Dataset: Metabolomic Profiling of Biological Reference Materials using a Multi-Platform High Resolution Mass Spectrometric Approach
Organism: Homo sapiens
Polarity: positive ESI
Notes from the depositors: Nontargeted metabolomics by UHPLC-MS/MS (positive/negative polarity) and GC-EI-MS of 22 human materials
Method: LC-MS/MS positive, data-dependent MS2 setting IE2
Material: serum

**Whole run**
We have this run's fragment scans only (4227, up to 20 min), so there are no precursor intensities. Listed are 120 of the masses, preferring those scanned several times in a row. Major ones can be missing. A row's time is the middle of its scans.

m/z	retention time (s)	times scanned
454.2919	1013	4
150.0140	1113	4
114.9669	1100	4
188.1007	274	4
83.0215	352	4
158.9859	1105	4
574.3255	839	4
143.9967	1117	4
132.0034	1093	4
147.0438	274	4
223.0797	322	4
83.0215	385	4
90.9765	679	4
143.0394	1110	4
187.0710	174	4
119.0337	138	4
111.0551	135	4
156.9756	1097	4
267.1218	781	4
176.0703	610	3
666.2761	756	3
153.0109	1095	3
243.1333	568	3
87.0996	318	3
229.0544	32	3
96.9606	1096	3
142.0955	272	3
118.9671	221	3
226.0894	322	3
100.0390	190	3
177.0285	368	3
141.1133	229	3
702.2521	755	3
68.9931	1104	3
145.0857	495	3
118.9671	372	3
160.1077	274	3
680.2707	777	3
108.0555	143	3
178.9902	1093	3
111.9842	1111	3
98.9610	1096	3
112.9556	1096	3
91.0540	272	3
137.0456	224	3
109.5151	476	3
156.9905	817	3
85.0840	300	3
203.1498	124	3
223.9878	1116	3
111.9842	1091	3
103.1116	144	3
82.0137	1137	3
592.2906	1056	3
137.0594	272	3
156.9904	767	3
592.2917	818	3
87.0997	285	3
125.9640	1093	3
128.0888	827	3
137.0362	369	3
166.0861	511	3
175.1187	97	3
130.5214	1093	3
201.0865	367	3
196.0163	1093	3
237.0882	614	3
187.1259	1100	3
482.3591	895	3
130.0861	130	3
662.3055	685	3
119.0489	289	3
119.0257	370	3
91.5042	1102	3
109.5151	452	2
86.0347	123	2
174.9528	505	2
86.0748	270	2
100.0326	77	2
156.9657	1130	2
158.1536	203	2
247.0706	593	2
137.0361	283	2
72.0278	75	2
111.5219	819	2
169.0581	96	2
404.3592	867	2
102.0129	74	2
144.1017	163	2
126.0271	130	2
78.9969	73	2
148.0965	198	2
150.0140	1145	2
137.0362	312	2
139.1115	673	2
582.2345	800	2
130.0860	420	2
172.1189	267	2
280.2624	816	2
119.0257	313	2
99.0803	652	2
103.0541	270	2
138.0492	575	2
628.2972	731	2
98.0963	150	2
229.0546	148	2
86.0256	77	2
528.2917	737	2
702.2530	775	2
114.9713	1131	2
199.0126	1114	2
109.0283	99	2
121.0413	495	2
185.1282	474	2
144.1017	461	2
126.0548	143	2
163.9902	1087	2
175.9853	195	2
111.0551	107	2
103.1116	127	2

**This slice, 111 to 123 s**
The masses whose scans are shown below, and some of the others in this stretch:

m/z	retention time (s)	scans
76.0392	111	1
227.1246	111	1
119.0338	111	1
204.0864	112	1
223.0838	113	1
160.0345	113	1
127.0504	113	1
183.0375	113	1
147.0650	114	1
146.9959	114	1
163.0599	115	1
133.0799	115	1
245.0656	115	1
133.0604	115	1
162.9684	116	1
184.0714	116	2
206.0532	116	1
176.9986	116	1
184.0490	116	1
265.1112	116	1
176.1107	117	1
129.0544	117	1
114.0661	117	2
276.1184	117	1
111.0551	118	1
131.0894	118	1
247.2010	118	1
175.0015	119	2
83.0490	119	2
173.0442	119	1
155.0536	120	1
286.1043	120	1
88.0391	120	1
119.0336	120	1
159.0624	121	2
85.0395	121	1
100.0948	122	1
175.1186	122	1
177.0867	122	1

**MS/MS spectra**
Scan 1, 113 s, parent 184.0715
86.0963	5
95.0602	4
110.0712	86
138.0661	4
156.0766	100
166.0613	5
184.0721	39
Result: Likely 2-formamido-3-(1H-imidazol-5-yl)propanoic acid, O=CNC(Cc1cnc[nH]1)C(=O)O (C7H9N3O3, [M+H]+). Estimated probability 0.75. Likely class: Carboxylic acids and derivatives.
Fragment ions: 184.0721: C7H10N3O3+ (precursor) | 166.0613: C7H8N3O2+ loss of H2O | 156.0766: C6H10N3O2+ loss of CO | 138.0661: C6H8N3O+ loss of CH2O2 | 110.0712: C5H8N3+ histidine immonium
Chance of each structure for C7H9N3O3 [M+H]+: 2-formamido-3-(1H-imidazol-5-yl)propanoic acid, O=CNC(Cc1cnc[nH]1)C(=O)O, p=75% | something else, p=25%

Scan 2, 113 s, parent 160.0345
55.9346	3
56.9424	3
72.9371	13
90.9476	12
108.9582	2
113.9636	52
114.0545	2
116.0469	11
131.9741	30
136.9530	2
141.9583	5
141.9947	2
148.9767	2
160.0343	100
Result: Reads as inorganic or metal-containing ion. Estimated probability 0.80.

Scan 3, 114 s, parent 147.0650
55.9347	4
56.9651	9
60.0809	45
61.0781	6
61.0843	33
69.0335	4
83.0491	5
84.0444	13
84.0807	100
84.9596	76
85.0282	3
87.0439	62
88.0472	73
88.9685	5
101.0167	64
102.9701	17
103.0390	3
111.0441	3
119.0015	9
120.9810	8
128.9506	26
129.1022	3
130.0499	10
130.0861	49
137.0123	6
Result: Neutral losses: C2H4O2 to 87.0439. Low-mass fragments fit 87.0439 C4H7O2+, 84.0807 C5H10N+, 84.0444 C4H6NO+, 83.0491 C5H7O+. Commonly read as 84.0807 (lysine or pipecolate immonium), though other structures fit.

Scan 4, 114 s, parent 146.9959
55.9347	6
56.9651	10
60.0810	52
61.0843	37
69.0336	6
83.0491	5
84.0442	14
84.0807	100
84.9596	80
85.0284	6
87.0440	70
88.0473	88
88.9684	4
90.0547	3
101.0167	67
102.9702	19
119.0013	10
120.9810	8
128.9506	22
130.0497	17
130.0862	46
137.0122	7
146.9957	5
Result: Neutral losses: CO to 119.0013.

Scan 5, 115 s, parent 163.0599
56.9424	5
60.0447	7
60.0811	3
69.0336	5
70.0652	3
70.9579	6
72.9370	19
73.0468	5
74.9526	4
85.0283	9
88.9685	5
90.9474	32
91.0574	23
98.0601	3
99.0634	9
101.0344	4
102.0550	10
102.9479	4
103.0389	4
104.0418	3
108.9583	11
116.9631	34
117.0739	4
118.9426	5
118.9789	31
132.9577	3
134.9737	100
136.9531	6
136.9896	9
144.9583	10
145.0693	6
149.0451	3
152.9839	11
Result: Ion formula probably C6H11O5+. Some main peaks are unassigned, so the spectrum may be mixed.

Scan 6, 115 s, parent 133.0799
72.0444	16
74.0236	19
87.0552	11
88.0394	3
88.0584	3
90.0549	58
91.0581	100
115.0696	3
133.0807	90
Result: The ion is C4H10N3O2+. What was isolated is the M+1 isotope of that ion. Estimated probability 0.98.

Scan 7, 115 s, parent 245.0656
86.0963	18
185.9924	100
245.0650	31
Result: Ion formula probably C7H15N2NaO4P+. Estimated probability 0.54.
Fragment ions: 245.0650: C7H15N2NaO4P+ (precursor) | 185.9924: C4H6NNaO4P+ loss of C3H9N | 86.0963: C5H12N+ loss of C2H3NNaO4P
Chance of each structure for C7H15N2O4P [M+Na]+: C[N+](C)(C)CCOP(=O)([O-])OCC#N (in silico), p=15% | something else, p=85%

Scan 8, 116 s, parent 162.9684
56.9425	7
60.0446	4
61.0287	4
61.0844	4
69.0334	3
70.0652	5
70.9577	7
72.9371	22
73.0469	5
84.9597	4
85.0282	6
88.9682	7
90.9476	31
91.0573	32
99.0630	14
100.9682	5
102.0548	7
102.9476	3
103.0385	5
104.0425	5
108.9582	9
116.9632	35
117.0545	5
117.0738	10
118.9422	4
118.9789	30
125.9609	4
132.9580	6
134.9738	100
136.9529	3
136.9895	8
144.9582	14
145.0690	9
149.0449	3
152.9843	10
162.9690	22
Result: Reads as inorganic or metal-containing ion. Estimated probability 0.80.

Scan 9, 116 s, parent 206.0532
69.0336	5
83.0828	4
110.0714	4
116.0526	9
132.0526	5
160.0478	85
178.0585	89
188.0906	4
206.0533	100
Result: Tentatively 2-formamido-3-(1H-imidazol-5-yl)propanoic acid, O=CNC(Cc1cnc[nH]1)C(=O)O (C7H9N3O3, [M+Na]+). Estimated probability 0.61.
Fragment ions: 206.0533: C7H9N3NaO3+ (precursor) | 178.0585: C6H9N3NaO2+ loss of CO | 160.0478: C6H7N3NaO+ loss of CH2O2 | 132.0526: C5H7N3Na+ loss of C2H2O3 | 110.0714: C5H8N3+ loss of C2HNaO3 | 69.0336: C4H5O+ loss of C3H4N3NaO2
Chance of each structure for C7H9N3O3 [M+Na]+: 2-formamido-3-(1H-imidazol-5-yl)propanoic acid, O=CNC(Cc1cnc[nH]1)C(=O)O, p=61% | something else, p=39%

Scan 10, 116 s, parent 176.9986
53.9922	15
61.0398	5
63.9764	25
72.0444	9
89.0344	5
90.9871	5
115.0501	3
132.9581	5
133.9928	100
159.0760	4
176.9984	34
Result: Neutral losses: HNCO to 133.9928.

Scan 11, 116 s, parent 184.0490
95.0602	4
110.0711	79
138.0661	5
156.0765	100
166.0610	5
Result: Low-mass fragments fit 110.0711 C5H8N3+. Commonly read as 110.0711 (histidine immonium), though other structures fit.

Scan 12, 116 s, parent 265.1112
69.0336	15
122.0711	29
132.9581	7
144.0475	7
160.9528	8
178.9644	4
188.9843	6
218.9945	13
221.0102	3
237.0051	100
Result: The ion is C12H17N4OS+. Some main peaks are unassigned, so the spectrum may be mixed.

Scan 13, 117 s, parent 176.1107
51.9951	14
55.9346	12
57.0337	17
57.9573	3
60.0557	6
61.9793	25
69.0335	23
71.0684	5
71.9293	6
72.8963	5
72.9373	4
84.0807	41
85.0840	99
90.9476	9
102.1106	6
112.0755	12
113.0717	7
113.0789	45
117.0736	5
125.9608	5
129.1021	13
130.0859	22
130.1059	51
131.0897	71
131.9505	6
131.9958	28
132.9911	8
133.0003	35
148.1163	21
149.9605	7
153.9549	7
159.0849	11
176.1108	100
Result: The ion is C7H15N2O3+. What was isolated is the M+1 isotope of that ion.

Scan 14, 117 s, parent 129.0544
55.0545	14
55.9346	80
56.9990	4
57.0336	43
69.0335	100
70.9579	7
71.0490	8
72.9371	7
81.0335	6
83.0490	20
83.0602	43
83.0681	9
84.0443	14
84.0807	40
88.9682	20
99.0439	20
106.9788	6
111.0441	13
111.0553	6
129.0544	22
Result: Neutral losses: CH2O to 99.0439, CH2O2 to 83.0490, C2H4O2 to 69.0335, C2H2O3 to 55.0545. Low-mass fragments fit 111.0441 C6H7O2+, 99.0439 C5H7O2+, 84.0443 C4H6NO+, 83.0602 C4H7N2+, 83.0490 C5H7O+, 81.0335 C5H5O+, 71.0490 C4H7O+, 69.0335 C4H5O+, 57.0336 C3H5O+, 55.0545 C4H7+.

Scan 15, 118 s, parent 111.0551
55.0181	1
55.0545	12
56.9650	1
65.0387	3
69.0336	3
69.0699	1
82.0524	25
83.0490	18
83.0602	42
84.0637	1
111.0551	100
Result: Likely Imidazole-4-acetaldehyde, O=CCc1c[nH]cn1 (C5H6N2O, [M+H]+). Estimated probability 0.71. Likely class: Azoles.
Fragment ions: 111.0551: C5H7N2O+ (precursor) | 83.0602: C4H7N2+ loss of CO | 69.0336: C4H5O+ loss of CH2N2 | 55.0545: C4H7+ loss of CN2O
Chance of each structure for C5H6N2O [M+H]+: Imidazole-4-acetaldehyde, O=CCc1c[nH]cn1, p=71% | 1,2-dihydropyrazine-2-carbaldehyde, O=CC1C=NC=CN1, p=4% | something else, p=25%

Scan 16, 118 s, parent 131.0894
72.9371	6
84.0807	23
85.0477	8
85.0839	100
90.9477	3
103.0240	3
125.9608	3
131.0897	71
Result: The ion is C6H12NO2+. What was isolated is the M+1 isotope of that ion.

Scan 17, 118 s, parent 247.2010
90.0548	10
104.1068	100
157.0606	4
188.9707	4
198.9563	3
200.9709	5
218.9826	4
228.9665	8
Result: C12H27N2O3+; most likely C12H27N2O3 as [M]+. No structure assigned. Estimated probability 0.71.
Fragment ions: 104.1068: C5H14NO+ loss of C7H13NO2 | 90.0548: C3H8NO2+ loss of C9H19NO

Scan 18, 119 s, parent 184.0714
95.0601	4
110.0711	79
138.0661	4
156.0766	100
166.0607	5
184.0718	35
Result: The ion is C7H10N3O3+. Estimated probability 1.00. Likely class: Carboxylic acids and derivatives.
Fragment ions: 184.0718: C7H10N3O3+ (precursor) | 166.0607: C7H8N3O2+ loss of H2O | 156.0766: C6H10N3O2+ loss of CO | 110.0711: C5H8N3+ loss of C2H2O3 | 95.0601: C5H7N2+ loss of C2H3NO3

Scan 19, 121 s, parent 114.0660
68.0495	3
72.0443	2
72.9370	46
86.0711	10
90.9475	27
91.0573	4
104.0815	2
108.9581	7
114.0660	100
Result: The ion is C4H8N3O+. A better scan would help confirm this.

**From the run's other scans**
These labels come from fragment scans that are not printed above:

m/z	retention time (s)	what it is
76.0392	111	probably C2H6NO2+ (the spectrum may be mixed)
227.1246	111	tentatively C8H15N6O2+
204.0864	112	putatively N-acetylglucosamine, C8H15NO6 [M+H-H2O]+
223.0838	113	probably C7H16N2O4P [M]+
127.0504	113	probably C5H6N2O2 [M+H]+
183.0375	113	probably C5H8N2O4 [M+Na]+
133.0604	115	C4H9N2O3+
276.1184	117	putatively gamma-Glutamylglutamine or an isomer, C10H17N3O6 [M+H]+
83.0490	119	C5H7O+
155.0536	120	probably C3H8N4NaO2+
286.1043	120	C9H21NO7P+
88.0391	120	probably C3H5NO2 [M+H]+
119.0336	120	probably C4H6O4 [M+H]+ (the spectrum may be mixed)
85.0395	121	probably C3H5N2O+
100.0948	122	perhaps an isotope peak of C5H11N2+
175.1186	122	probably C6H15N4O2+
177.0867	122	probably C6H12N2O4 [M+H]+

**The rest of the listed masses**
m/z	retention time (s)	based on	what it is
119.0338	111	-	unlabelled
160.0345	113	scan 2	probably an inorganic or metal-containing ion
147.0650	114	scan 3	unlabelled
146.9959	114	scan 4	unlabelled
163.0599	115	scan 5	tentatively C6H11O5+ (the spectrum may be mixed)
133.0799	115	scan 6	perhaps an isotope peak of C4H10N3O2+
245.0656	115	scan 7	tentatively C7H15N2NaO4P+
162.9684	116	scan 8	probably an inorganic or metal-containing ion
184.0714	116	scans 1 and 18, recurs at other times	likely 2-formamido-3-(1H-imidazol-5-yl)propanoic acid, C7H9N3O3 [M+H]+ (perhaps background, or a peak's tail)
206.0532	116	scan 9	tentatively 2-formamido-3-(1H-imidazol-5-yl)propanoic acid, C7H9N3O3 [M+Na]+
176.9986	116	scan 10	unlabelled
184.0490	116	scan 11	unlabelled
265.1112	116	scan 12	probably C12H17N4OS+ (the spectrum may be mixed)
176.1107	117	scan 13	perhaps an isotope peak of C7H15N2O3+
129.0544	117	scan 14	unlabelled
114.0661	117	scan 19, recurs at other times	probably C4H8N3O+ (perhaps background, or a peak's tail)
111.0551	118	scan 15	likely Imidazole-4-acetaldehyde, C5H6N2O [M+H]+
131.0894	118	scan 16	perhaps an isotope peak of C6H12NO2+
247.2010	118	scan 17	probably C12H27N2O3 [M]+
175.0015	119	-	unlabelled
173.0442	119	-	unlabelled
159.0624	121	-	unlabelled